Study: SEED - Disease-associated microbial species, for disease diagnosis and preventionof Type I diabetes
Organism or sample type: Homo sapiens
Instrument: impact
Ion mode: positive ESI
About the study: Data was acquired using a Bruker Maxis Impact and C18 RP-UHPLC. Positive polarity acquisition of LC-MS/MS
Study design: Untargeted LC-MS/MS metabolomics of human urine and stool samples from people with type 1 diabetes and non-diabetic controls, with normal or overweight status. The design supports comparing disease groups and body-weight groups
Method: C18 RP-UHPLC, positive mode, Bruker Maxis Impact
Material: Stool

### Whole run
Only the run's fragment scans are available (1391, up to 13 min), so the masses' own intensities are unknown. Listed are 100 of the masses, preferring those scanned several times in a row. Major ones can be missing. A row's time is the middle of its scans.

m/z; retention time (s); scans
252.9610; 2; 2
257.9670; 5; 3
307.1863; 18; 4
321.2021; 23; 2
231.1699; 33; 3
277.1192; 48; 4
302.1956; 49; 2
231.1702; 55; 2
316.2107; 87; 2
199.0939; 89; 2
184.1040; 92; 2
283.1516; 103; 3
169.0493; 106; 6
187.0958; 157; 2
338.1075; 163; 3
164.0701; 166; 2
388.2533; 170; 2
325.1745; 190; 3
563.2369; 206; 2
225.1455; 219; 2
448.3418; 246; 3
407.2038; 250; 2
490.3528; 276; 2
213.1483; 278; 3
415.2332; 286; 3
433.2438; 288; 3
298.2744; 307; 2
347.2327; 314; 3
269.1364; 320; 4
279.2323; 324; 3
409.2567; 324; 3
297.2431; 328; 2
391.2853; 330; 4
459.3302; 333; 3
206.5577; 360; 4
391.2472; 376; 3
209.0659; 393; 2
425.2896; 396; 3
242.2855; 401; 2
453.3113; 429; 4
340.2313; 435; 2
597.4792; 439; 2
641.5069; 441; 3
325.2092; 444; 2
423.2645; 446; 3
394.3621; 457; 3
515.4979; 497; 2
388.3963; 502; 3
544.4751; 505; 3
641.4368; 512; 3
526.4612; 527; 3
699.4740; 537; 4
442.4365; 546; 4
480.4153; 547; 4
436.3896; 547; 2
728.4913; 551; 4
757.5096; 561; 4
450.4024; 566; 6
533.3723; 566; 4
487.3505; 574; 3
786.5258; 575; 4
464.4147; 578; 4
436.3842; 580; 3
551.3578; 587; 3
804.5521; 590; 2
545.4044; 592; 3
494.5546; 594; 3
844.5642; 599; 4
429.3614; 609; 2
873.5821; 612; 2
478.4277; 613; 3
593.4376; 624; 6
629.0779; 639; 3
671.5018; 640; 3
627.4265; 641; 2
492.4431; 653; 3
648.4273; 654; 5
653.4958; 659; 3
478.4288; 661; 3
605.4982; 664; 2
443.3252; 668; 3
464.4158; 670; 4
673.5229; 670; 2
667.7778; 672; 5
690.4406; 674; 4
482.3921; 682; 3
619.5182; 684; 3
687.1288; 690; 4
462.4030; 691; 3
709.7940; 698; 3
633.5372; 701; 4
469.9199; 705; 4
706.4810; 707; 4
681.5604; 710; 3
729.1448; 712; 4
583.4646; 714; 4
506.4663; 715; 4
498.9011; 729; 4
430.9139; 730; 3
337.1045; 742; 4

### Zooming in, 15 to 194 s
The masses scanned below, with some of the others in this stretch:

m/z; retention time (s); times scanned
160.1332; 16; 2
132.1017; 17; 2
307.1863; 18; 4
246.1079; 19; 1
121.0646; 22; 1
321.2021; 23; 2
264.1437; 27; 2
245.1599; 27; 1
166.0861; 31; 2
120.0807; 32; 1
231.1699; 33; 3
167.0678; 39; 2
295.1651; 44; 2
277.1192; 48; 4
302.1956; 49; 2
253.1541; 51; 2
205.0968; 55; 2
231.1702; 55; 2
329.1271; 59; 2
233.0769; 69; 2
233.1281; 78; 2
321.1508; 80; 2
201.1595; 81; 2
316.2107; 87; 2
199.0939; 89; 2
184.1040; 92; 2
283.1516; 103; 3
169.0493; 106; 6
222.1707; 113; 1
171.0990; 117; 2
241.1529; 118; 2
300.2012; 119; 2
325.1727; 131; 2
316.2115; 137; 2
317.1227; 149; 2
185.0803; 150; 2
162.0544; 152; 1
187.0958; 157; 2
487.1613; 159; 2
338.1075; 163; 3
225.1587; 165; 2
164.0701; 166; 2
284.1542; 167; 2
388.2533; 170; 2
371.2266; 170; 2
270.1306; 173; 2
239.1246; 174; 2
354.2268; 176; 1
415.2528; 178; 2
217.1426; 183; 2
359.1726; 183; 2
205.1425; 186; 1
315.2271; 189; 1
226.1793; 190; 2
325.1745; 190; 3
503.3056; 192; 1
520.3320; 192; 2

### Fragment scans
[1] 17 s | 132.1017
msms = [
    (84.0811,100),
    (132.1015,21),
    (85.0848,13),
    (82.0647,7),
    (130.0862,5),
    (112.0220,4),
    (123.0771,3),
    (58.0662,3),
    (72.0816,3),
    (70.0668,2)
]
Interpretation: Ion C6H14NO2+, likely [M+H]+ of C6H13NO2; structure open.
Structure candidates for C6H13NO2 [M+H]+, most likely first: 0.12 4-(2-Hydroxyethyl)morpholine, OCCN1CCOCC1 | 0.88 something else
Annotated peaks: 132.1015 C6H14NO2+ precursor | 84.0811 C5H10N+ (loss of CH4O2) | 82.0647 C5H8N+

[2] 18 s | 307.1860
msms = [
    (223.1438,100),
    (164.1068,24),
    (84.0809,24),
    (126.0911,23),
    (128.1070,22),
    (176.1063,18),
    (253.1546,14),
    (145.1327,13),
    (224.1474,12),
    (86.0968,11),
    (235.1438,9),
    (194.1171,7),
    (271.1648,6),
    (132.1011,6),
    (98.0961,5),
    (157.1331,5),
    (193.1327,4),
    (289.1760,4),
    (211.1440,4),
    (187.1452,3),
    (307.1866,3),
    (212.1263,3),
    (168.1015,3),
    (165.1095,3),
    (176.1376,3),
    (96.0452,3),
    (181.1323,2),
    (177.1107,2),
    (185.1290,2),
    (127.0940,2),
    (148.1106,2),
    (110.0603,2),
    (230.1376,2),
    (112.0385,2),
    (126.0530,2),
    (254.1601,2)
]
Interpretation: Ion C13H27N2O6+, likely [M+H]+ of C13H26N2O6; structure open.
Structure candidates for C13H26N2O6 [M+H]+, most likely first: 0.18 CC(=O)NCCCCCNCC(=O)C(O)C(O)C(O)CO (in silico) | 0.03 CC(=O)NCCCCCNCC1(O)OC(CO)C(O)C1O (in silico) | 0.79 something else
Annotated peaks: 307.1866 C13H27N2O6+ precursor | 289.1760 C13H25N2O5+ (loss of H2O) | 271.1648 C13H23N2O4+ (loss of 2 H2O) | 253.1546 C13H21N2O3+ (loss of 3 H2O) | 235.1438 C13H19N2O2+ | 223.1438 C12H19N2O2+ | 194.1171 C11H16NO2+ | 193.1327 C11H17N2O+ | 176.1063 C11H14NO+ | 164.1068 C10H14NO+ | 157.1331 C8H17N2O+ | 145.1327 C7H17N2O+ | 132.1011 C6H14NO2+ | 128.1070 C7H14NO+ | 126.0911 C7H12NO+ | 98.0961 C6H12N+ | 86.0968 C5H12N+ | 84.0809 C5H10N+

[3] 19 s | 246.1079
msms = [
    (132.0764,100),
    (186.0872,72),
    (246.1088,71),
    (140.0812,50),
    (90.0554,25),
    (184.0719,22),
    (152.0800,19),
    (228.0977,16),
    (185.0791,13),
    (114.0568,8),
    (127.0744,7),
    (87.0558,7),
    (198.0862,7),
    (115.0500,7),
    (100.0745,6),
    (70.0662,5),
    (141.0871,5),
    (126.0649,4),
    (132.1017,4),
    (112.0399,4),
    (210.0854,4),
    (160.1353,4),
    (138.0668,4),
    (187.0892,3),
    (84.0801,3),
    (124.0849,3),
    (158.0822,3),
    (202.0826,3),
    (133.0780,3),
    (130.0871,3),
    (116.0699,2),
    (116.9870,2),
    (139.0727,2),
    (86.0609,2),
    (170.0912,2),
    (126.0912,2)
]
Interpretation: Best ion formula, uncertain: C9H16N3O5+.
Structure candidates for C9H15N3O5 [M+H]+, most likely first: 0.18 CN(CC(=O)O)C(=N)NCCCC(=O)C(=O)O (in silico) | 0.82 something else
Annotated peaks: 246.1088 C9H16N3O5+ precursor | 228.0977 C9H14N3O4+ (loss of H2O) | 198.0862 C8H12N3O3+ (loss of CH4O2) | 186.0872 C7H12N3O3+ (loss of C2H4O2) | 184.0719 C7H10N3O3+ (loss of C2H6O2) | 140.0812 C6H10N3O+ | 132.1017 C6H14NO2+ | 132.0764 C4H10N3O2+ | 127.0744 C7H11O2+ | 126.0649 C5H8N3O+ | 115.0500 C4H7N2O2+ | 114.0568 C5H8NO2+ | 112.0399 C5H6NO2+ | 100.0745 C5H10NO+ | 90.0554 C3H8NO2+ | 87.0558 C3H7N2O+ | 70.0662 C4H8N+

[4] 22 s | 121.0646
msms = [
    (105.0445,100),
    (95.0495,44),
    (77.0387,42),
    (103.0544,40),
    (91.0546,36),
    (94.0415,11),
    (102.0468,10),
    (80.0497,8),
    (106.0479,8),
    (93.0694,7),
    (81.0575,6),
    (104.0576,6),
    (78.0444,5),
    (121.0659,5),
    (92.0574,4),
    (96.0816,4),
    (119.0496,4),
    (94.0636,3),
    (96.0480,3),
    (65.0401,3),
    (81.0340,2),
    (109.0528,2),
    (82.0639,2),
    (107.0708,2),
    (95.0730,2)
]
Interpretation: Ion formula C8H9O+; adduct and structure open.
Annotated peaks: 121.0659 C8H9O+ precursor | 103.0544 C8H7+ (loss of H2O) | 95.0495 C6H7O+ (loss of C2H2) | 93.0694 C7H9+ (loss of CO) | 91.0546 C7H7+ (loss of CH2O) | 77.0387 C6H5+ (loss of C2H4O)

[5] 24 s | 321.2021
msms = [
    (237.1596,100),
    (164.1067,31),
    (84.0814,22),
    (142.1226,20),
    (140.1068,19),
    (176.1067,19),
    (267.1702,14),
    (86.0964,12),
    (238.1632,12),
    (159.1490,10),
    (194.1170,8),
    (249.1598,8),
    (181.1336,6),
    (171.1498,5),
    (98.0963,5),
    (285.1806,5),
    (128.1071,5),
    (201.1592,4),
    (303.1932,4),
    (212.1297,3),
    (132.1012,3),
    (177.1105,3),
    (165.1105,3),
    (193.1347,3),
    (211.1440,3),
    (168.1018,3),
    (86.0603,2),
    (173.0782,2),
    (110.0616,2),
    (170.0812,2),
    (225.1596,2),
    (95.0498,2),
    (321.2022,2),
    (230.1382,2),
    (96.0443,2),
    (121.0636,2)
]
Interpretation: Ion C14H29N2O6+, likely [M+H]+ of C14H28N2O6; structure open.
Structure candidates for C14H28N2O6 [M+H]+, most likely first: 0.20 CCC(=O)NCCCCCNCC(=O)C(O)C(O)C(O)CO (in silico) | 0.80 something else
Annotated peaks: 321.2022 C14H29N2O6+ precursor | 285.1806 C14H25N2O4+ (loss of 2 H2O) | 267.1702 C14H23N2O3+ (loss of 3 H2O) | 249.1598 C14H21N2O2+ | 237.1596 C13H21N2O2+ | 201.1592 C10H21N2O2+ | 194.1170 C11H16NO2+ | 176.1067 C11H14NO+ | 171.1498 C9H19N2O+ | 164.1067 C10H14NO+ | 159.1490 C8H19N2O+ | 142.1226 C8H16NO+ | 140.1068 C8H14NO+ | 128.1071 C7H14NO+ | 98.0963 C6H12N+ | 86.0964 C5H12N+ | 84.0814 C5H10N+

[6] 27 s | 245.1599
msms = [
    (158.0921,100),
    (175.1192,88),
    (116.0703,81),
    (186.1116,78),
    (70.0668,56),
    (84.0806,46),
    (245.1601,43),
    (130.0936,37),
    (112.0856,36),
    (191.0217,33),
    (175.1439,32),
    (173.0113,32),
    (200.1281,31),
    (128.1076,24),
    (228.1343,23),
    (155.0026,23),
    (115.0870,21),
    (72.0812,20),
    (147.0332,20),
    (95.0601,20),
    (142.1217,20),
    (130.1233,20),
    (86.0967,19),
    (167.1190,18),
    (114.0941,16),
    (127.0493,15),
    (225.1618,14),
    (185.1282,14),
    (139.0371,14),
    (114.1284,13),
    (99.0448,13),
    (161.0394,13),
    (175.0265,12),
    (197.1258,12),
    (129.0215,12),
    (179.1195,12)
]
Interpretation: Ion C10H21N4O3+, likely [M+H]+ of C10H20N4O3; structure open. Likely class: Carboxylic acids and derivatives.
Annotated peaks: 245.1601 C10H21N4O3+ precursor | 228.1343 C10H18N3O3+ (loss of NH3) | 186.1116 C9H16NO3+ (loss of CH5N3) | 185.1282 C9H17N2O2+ (loss of CH4N2O) | 175.1439 C8H19N2O2+ (loss of C2H2N2O) | 175.1192 C6H15N4O2+ (loss of C4H6O) | 167.1190 C9H15N2O+ (loss of CH6N2O2) | 158.0921 C6H12N3O2+ (loss of C4H9NO) | 142.1217 C8H16NO+ | 130.1233 C7H16NO+ | 128.1076 C7H14NO+ | 127.0493 C5H7N2O2+ | 116.0703 C5H10NO2+ | 115.0870 C5H11N2O+ | 114.1284 C7H16N+ | 112.0856 C5H10N3+ | 99.0448 C5H7O2+ | 95.0601 C5H7N2+ | 86.0967 C5H12N+ | 84.0806 C5H10N+ | 72.0812 C4H10N+ | 70.0668 C4H8N+

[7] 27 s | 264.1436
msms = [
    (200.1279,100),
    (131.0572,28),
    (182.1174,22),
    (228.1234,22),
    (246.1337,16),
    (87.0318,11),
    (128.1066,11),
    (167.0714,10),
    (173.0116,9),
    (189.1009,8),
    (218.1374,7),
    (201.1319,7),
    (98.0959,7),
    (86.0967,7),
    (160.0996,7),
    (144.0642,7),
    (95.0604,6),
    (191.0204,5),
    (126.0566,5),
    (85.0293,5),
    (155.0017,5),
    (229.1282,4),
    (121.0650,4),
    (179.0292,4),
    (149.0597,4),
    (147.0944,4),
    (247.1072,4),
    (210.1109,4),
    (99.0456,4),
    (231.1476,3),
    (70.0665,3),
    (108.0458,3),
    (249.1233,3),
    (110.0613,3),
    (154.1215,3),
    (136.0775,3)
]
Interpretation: Ion C11H22NO6+, likely [M+H]+ of C11H21NO6; structure open.
Structure candidates for C11H21NO6 [M+H]+, most likely first: 0.19 CC(C)CC(NCC(=O)C(O)C(O)CO)C(=O)O | 0.16 CC(C)CC(NCC1(O)OCC(O)C1O)C(=O)O (in silico) | 0.65 something else
Annotated peaks: 246.1337 C11H20NO5+ (loss of H2O) | 228.1234 C11H18NO4+ (loss of 2 H2O) | 218.1374 C10H20NO4+ (loss of CH2O2) | 200.1279 C10H18NO3+ (loss of CH2O2 + H2O) | 182.1174 C10H16NO2+ | 167.0714 C9H11O3+ | 144.0642 C6H10NO3+ | 128.1066 C7H14NO+ | 126.0566 C6H8NO2+ | 98.0959 C6H12N+ | 86.0967 C5H12N+ | 85.0293 C4H5O2+

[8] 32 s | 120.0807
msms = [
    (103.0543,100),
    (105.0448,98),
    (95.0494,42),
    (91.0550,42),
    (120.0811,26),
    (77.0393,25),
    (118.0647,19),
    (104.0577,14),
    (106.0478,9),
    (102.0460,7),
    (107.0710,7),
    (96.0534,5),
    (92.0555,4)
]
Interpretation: Ion formula C8H10N+; adduct and structure open.

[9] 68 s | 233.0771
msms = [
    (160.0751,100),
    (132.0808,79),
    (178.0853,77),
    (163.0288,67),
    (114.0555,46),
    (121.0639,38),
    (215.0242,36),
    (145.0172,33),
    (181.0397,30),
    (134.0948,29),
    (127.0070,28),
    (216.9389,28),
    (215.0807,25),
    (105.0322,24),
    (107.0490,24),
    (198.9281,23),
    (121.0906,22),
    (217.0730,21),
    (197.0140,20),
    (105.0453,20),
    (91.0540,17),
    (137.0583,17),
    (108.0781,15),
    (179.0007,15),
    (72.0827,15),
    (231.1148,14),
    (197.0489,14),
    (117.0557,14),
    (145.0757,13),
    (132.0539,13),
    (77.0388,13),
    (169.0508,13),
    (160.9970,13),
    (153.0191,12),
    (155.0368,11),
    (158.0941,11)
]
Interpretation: Best ion formula, uncertain: C11H14NaO4+. This ion alone may not settle the call. Much of the strong signal is not assigned to this ion.

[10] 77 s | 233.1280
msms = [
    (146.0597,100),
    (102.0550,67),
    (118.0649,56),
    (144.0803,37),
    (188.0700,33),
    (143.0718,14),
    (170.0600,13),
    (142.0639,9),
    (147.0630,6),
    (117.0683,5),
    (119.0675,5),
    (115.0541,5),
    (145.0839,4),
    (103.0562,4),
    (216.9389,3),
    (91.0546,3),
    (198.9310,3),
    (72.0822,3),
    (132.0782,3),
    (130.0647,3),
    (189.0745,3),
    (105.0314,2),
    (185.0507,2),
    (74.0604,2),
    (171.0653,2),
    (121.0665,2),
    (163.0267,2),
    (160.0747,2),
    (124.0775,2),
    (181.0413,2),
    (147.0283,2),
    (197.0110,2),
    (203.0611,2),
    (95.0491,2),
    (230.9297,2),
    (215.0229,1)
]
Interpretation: [M+H]+ of C13H16N2O2; best candidate, uncertain: 2-(dimethylamino)-3-(1H-indol-3-yl)propanoic acid, CN(C)C(Cc1c[nH]c2ccccc12)C(=O)O.
Structure candidates for C13H16N2O2 [M+H]+, most likely first: 0.63 2-(dimethylamino)-3-(1H-indol-3-yl)propanoic acid, CN(C)C(Cc1c[nH]c2ccccc12)C(=O)O | 0.37 something else
Annotated peaks: 188.0700 C11H10NO2+ (loss of C2H7N) | 170.0600 C11H8NO+ | 146.0597 C9H8NO+ (loss of C4H9NO) | 144.0803 C10H10N+ (loss of C3H7NO2) | 142.0639 C10H8N+ (loss of C3H9NO2) | 118.0649 C8H8N+ | 117.0683 C9H9+ | 115.0541 C9H7+ | 102.0550 C4H8NO2+

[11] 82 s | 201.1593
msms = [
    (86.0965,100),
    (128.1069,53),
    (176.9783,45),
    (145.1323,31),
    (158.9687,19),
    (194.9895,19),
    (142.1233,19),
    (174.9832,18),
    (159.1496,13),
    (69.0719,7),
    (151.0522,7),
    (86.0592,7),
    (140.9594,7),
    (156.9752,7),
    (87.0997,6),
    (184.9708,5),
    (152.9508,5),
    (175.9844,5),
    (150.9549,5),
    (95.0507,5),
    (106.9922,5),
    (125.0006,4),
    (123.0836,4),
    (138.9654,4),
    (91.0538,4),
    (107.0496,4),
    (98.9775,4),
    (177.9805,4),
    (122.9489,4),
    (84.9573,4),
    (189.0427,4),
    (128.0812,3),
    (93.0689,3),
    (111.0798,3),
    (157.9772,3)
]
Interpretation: Ion C10H21N2O2+, likely [M+H]+ of C10H20N2O2; structure open.
Annotated peaks: 159.1496 C8H19N2O+ (loss of C2H2O) | 145.1323 C7H17N2O+ (loss of C3H4O) | 142.1233 C8H16NO+ (loss of C2H5NO) | 128.1069 C7H14NO+ (loss of C3H7NO) | 95.0507 C6H7O+ | 86.0965 C5H12N+ | 86.0592 C4H8NO+

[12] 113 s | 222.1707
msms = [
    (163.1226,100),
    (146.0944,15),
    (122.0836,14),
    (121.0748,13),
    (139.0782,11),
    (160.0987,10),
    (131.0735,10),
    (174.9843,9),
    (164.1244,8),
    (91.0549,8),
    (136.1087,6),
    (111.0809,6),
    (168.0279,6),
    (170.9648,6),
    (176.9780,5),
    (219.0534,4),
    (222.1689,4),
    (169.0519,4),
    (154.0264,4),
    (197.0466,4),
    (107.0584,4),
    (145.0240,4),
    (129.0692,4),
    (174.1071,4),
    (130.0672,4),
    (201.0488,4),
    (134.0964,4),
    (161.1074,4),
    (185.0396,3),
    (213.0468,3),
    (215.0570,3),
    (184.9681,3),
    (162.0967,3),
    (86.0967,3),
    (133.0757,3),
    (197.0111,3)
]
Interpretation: Best ion formula, uncertain: C11H20N5+.
Annotated peaks: 222.1689 C11H20N5+ precursor | 163.1226 C10H15N2+ (loss of CH5N3) | 121.0748 C7H9N2+ | 91.0549 C7H7+

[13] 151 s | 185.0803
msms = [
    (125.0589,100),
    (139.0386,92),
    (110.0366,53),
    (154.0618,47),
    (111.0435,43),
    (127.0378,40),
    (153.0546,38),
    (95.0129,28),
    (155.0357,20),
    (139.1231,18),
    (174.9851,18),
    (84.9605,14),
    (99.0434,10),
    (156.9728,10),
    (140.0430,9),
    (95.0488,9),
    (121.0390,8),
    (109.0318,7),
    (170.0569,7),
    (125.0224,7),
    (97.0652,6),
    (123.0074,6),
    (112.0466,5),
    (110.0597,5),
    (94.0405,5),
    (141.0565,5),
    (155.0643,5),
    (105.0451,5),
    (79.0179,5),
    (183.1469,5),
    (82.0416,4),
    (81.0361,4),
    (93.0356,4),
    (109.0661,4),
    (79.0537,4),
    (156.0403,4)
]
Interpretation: Ion C9H13O4+, likely [M+H]+ of C9H12O4; structure open. Likely class: Phenols.
Structure candidates for C9H12O4 [M+H]+, most likely first: 0.37 3,4,5-Trimethoxyphenol, COc1cc(O)cc(OC)c1OC | 0.06 2,4,5-trimethoxyphenol, COc1cc(OC)c(OC)cc1O | 0.06 2,3,5-trimethoxyphenol, COc1cc(O)c(OC)c(OC)c1 | 0.51 something else
Annotated peaks: 155.0357 C7H7O4+ (loss of C2H6) | 153.0546 C8H9O3+ (loss of CH4O) | 141.0565 C7H9O3+ (loss of C2H4O) | 139.0386 C7H7O3+ (loss of C2H6O) | 127.0378 C6H7O3+ (loss of C3H6O) | 125.0589 C7H9O2+ (loss of C2H4O2) | 125.0224 C6H5O3+ (loss of C3H8O) | 111.0435 C6H7O2+ (loss of C3H6O2) | 99.0434 C5H7O2+ (loss of C4H6O2) | 97.0652 C6H9O+ (loss of C3H4O3) | 95.0488 C6H7O+ (loss of C3H6O3) | 95.0129 C5H3O2+ (loss of C4H10O2) | 79.0179 C5H3O+

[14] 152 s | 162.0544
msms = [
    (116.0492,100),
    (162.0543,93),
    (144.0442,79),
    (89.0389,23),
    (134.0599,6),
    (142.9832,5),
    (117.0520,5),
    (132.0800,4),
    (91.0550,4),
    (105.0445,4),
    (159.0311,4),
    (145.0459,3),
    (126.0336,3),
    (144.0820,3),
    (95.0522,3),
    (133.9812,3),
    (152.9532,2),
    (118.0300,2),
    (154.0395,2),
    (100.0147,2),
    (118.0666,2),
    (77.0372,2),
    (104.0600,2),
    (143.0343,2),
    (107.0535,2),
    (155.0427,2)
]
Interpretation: Ion C9H8NO2+, likely [M+H]+ of C9H7NO2; structure open.
Annotated peaks: 162.0543 C9H8NO2+ precursor | 144.0442 C9H6NO+ (loss of H2O) | 134.0599 C8H8NO+ (loss of CO) | 116.0492 C8H6N+ (loss of CH2O2) | 89.0389 C7H5+ (loss of C2H3NO2)

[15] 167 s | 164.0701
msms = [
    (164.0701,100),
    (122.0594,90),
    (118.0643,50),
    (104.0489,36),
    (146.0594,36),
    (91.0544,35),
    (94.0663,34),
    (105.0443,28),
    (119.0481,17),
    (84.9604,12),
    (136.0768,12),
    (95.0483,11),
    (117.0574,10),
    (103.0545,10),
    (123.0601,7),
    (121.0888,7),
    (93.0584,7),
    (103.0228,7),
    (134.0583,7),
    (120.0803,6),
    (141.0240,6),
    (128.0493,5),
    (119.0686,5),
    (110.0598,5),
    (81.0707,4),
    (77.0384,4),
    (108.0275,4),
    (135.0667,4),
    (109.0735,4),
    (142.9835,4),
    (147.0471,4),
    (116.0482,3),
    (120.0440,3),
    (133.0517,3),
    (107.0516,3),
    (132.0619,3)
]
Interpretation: Ion C9H10NO2+, likely [M+H]+ of C9H9NO2; structure open.
Structure candidates for C9H9NO2 [M+H]+, most likely first: 0.25 O=C1CCc2cccc(O)c2N1 | 0.11 5-hydroxy-3,4-dihydro-2(1h)-quinolinone, O=C1CCc2c(O)cccc2N1 | 0.06 O=C1CCc2cc(O)ccc2N1 | 0.58 something else
Annotated peaks: 164.0701 C9H10NO2+ precursor | 146.0594 C9H8NO+ (loss of H2O) | 136.0768 C8H10NO+ (loss of CO) | 134.0583 C8H8NO+ (loss of CH2O) | 128.0493 C9H6N+ (loss of 2 H2O) | 122.0594 C7H8NO+ (loss of C2H2O) | 120.0803 C8H10N+ (loss of CO2) | 119.0481 C8H7O+ (loss of CH3NO) | 118.0643 C8H8N+ (loss of CH2O2) | 110.0598 C6H8NO+ (loss of C3H2O) | 104.0489 C7H6N+ (loss of C2H4O2) | 103.0545 C8H7+ (loss of CH3NO2) | 95.0483 C6H7O+ (loss of C3H3NO) | 94.0663 C6H8N+ (loss of C3H2O2) | 91.0544 C7H7+ (loss of C2H3NO2) | 81.0707 C6H9+ (loss of C3HNO2) | 77.0384 C6H5+ (loss of C3H5NO2)

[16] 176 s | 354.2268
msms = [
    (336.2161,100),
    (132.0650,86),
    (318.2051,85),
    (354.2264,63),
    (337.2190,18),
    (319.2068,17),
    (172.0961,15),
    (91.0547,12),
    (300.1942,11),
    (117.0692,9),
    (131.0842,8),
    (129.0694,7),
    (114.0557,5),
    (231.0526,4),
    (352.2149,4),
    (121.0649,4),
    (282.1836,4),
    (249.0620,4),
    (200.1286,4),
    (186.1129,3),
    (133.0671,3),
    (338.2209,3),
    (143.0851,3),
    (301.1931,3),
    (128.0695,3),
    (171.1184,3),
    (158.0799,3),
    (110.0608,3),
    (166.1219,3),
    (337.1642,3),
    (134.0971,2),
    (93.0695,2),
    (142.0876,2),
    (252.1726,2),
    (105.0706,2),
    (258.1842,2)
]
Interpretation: Ion C19H32NO5+, likely [M+H]+ of C19H31NO5; structure open.
Annotated peaks: 354.2264 C19H32NO5+ precursor | 336.2161 C19H30NO4+ (loss of H2O) | 318.2051 C19H28NO3+ (loss of 2 H2O) | 300.1942 C19H26NO2+ (loss of 3 H2O) | 172.0961 C8H14NO3+ | 132.0650 C5H10NO3+ | 131.0842 C10H11+ | 129.0694 C10H9+ | 117.0692 C9H9+ | 114.0557 C5H8NO2+ | 91.0547 C7H7+

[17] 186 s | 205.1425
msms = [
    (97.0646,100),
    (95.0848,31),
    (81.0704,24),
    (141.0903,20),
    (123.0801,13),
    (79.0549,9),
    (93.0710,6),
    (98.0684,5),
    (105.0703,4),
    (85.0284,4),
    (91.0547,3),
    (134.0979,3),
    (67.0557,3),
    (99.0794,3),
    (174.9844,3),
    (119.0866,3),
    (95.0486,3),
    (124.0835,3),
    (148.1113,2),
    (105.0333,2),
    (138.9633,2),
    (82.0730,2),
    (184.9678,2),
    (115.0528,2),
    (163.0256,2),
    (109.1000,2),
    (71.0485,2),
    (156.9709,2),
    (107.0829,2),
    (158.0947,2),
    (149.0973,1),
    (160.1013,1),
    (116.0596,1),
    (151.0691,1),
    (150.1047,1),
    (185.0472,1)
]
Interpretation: Ion C10H21O4+, likely [M+H]+ of C10H20O4; structure open.
Annotated peaks: 141.0903 C8H13O2+ | 123.0801 C8H11O+ | 105.0703 C8H9+ | 97.0646 C6H9O+ | 95.0848 C7H11+ | 93.0710 C7H9+ | 81.0704 C6H9+ | 79.0549 C6H7+

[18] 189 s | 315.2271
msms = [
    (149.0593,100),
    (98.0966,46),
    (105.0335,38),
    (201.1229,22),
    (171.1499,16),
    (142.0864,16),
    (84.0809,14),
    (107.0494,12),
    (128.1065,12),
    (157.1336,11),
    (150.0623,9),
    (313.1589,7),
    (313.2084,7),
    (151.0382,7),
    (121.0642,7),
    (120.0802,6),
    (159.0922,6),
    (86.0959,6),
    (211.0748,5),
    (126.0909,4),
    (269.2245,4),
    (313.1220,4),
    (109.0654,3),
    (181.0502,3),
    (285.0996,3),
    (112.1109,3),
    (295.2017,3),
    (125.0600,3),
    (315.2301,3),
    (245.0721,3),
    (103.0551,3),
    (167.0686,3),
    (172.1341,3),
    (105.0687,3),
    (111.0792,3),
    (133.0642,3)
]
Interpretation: Best ion formula, uncertain: C16H31N2O4+. A better scan would help confirm this.
Annotated peaks: 315.2301 C16H31N2O4+ precursor | 269.2245 C15H29N2O2+ (loss of CH2O2) | 201.1229 C9H17N2O3+ | 171.1499 C9H19N2O+ | 159.0922 C10H11N2+ | 157.1336 C8H17N2O+ | 151.0382 C8H7O3+ | 149.0593 C9H9O2+ | 142.0864 C7H12NO2+ | 128.1065 C7H14NO+ | 126.0909 C7H12NO+ | 121.0642 C8H9O+ | 120.0802 C8H10N+ | 107.0494 C7H7O+ | 105.0335 C7H5O+ | 98.0966 C6H12N+ | 86.0959 C5H12N+ | 84.0809 C5H10N+

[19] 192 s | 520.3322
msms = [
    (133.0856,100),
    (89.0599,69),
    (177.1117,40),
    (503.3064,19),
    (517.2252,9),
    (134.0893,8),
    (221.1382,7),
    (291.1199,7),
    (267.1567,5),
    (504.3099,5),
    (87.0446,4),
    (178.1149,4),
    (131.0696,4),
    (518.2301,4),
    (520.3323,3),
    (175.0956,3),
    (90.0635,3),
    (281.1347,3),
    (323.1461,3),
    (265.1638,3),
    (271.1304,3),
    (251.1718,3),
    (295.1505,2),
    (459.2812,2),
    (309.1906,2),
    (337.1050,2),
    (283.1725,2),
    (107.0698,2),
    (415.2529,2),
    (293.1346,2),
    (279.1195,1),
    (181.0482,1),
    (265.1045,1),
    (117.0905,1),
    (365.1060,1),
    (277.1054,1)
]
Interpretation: undecaethylene glycol, OCCOCCOCCOCCOCCOCCOCCOCCOCCOCCOCCO; C22H46O12, [M+NH4]+. No standard was run.
Structure candidates for C22H46O12 [M+NH4]+, most likely first: 0.93 undecaethylene glycol, OCCOCCOCCOCCOCCOCCOCCOCCOCCOCCOCCO | 0.07 something else
Annotated peaks: 520.3323 C22H50NO12+ precursor | 503.3064 C22H47O12+ (loss of NH3) | 267.1567 C15H23O4+ | 221.1382 C10H21O5+ (piece *CCOCCOCCOCCOCCO) | 177.1117 C8H17O4+ (piece *CCOCCOCCOCCO) | 133.0856 C6H13O3+ (piece *CCOCCOCCO) | 89.0599 C4H9O2+ (piece *CCOCCO) | 87.0446 C4H7O2+

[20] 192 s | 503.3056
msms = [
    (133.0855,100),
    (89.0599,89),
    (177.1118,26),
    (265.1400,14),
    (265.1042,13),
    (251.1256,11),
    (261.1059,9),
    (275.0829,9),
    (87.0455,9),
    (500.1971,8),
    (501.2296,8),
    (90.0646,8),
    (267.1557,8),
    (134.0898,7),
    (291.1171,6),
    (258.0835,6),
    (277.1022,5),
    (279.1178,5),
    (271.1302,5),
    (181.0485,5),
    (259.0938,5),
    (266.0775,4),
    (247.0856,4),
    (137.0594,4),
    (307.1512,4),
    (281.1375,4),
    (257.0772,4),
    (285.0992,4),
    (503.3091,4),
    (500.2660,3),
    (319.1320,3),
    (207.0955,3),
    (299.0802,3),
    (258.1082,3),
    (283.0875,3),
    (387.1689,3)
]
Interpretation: Comes out with scan 19, and the two masses fit one molecule, C22H46O12, as [M+NH4]+ there and [M+H]+ here. Likely undecaethylene glycol, OCCOCCOCCOCCOCCOCCOCCOCCOCCOCCOCCO (C22H46O12, [M+H]+).
Structure candidates for C22H46O12 [M+H]+, most likely first: 0.85 undecaethylene glycol, OCCOCCOCCOCCOCCOCCOCCOCCOCCOCCOCCO | 0.15 something else
Annotated peaks: 503.3091 C22H47O12+ precursor | 271.1302 C17H19O3+ | 259.0938 C15H15O4+ | 251.1256 C14H19O4+ | 181.0485 C9H9O4+ | 177.1118 C8H17O4+ (piece *CCOCCOCCOCCO) | 133.0855 C6H13O3+ (piece *CCOCCOCCO) | 89.0599 C4H9O2+ (piece *CCOCCO) | 87.0455 C4H7O2+

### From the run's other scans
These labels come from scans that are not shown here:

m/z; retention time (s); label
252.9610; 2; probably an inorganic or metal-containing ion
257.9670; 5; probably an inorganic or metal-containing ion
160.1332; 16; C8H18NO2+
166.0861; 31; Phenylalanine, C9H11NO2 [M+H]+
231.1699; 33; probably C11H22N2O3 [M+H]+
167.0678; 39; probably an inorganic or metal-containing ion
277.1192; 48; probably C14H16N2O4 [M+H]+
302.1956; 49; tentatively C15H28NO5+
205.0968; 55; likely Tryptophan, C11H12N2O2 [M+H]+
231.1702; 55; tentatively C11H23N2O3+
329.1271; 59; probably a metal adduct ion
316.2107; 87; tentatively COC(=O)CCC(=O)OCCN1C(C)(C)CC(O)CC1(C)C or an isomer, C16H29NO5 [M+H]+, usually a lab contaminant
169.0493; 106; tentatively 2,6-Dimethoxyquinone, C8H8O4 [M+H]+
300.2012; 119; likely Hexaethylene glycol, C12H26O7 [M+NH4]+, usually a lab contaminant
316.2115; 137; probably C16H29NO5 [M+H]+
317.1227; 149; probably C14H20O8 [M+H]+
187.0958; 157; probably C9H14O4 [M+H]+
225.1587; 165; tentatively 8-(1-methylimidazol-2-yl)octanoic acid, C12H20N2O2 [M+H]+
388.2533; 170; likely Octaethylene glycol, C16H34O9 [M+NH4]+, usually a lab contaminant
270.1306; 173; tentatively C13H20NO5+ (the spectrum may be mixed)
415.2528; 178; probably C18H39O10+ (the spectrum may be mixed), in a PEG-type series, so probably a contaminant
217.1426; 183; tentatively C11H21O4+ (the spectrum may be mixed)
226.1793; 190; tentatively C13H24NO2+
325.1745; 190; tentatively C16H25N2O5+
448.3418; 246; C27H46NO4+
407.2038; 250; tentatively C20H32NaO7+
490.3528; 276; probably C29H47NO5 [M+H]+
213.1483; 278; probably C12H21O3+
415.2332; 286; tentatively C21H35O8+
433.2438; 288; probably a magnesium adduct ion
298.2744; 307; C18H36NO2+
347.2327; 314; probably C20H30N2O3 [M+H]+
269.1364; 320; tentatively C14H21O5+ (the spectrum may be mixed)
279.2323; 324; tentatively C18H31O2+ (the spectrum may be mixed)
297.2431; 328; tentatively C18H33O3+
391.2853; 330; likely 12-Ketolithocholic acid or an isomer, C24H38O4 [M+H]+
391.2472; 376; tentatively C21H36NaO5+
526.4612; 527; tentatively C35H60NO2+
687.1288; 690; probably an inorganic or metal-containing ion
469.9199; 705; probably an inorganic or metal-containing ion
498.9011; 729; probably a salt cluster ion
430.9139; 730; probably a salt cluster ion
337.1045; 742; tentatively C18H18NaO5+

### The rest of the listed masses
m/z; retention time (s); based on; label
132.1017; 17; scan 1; probably C6H13NO2 [M+H]+
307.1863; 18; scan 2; probably C13H26N2O6 [M+H]+
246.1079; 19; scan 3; tentatively C9H16N3O5+
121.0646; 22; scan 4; C8H9O+
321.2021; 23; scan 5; probably C14H28N2O6 [M+H]+
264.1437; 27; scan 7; probably C11H21NO6 [M+H]+
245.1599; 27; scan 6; probably C10H20N4O3 [M+H]+
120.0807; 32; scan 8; probably C8H10N+
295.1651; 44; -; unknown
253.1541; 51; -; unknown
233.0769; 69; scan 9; tentatively C11H14NaO4+ (the spectrum may be mixed)
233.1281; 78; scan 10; tentatively 2-(dimethylamino)-3-(1H-indol-3-yl)propanoic acid, C13H16N2O2 [M+H]+
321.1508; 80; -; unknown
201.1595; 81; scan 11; probably C10H20N2O2 [M+H]+
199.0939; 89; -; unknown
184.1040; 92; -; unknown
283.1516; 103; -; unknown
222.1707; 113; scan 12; tentatively C11H20N5+
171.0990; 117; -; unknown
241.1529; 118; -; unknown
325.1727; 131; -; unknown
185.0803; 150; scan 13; probably C9H12O4 [M+H]+
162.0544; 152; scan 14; probably C9H7NO2 [M+H]+
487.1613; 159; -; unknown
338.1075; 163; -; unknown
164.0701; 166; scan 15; probably C9H9NO2 [M+H]+
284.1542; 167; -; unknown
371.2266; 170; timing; probably [M+H]+ of the molecule that gives 388.2533 (likely Octaethylene glycol), usually a lab contaminant
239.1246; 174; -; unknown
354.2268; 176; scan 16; probably C19H31NO5 [M+H]+
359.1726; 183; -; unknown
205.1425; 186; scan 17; probably C10H20O4 [M+H]+
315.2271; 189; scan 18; tentatively C16H31N2O4+
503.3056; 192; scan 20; likely undecaethylene glycol, C22H46O12 [M+H]+, usually a lab contaminant
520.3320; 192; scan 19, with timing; probably [M+NH4]+ of the molecule that gives 503.3056 (likely undecaethylene glycol), usually a lab contaminant
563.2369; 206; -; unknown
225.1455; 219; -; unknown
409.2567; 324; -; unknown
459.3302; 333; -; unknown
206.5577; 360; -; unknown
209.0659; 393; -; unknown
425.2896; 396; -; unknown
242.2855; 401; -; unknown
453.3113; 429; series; probably a PEG-type polymer or detergent, in a series 44.026 Da apart in neutral mass
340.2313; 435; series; probably a PEG-type polymer or detergent, in a series 44.026 Da apart in neutral mass
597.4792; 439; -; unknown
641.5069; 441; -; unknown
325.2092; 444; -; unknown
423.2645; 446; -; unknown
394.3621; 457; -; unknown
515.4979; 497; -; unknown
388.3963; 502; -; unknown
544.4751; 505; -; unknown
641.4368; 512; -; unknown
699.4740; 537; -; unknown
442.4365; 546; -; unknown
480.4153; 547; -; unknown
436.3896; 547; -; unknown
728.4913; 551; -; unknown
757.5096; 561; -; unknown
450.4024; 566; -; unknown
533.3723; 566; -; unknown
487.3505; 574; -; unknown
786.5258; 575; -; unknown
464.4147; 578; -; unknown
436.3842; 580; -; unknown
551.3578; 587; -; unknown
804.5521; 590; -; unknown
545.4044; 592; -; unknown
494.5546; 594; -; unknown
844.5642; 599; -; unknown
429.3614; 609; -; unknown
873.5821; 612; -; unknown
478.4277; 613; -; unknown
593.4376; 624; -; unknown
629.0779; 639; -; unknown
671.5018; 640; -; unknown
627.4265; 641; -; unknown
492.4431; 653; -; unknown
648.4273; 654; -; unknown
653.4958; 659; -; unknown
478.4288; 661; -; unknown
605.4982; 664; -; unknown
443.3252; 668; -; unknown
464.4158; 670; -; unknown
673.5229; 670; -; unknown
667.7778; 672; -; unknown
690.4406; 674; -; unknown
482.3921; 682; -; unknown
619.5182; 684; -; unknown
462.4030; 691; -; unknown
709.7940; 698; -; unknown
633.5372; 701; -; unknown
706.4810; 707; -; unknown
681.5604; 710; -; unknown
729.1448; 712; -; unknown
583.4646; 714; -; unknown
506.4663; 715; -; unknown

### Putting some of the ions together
- At 170 s, 2 masses probably come from one molecule, likely Octaethylene glycol (C16H34O9), usually a lab contaminant: 388.2533 [M+NH4]+ and 371.2266 [M+H]+.
- At 192 s, 2 masses probably come from one molecule, likely undecaethylene glycol (C22H46O12), usually a lab contaminant: 503.3056 [M+H]+ and 520.3320 [M+NH4]+.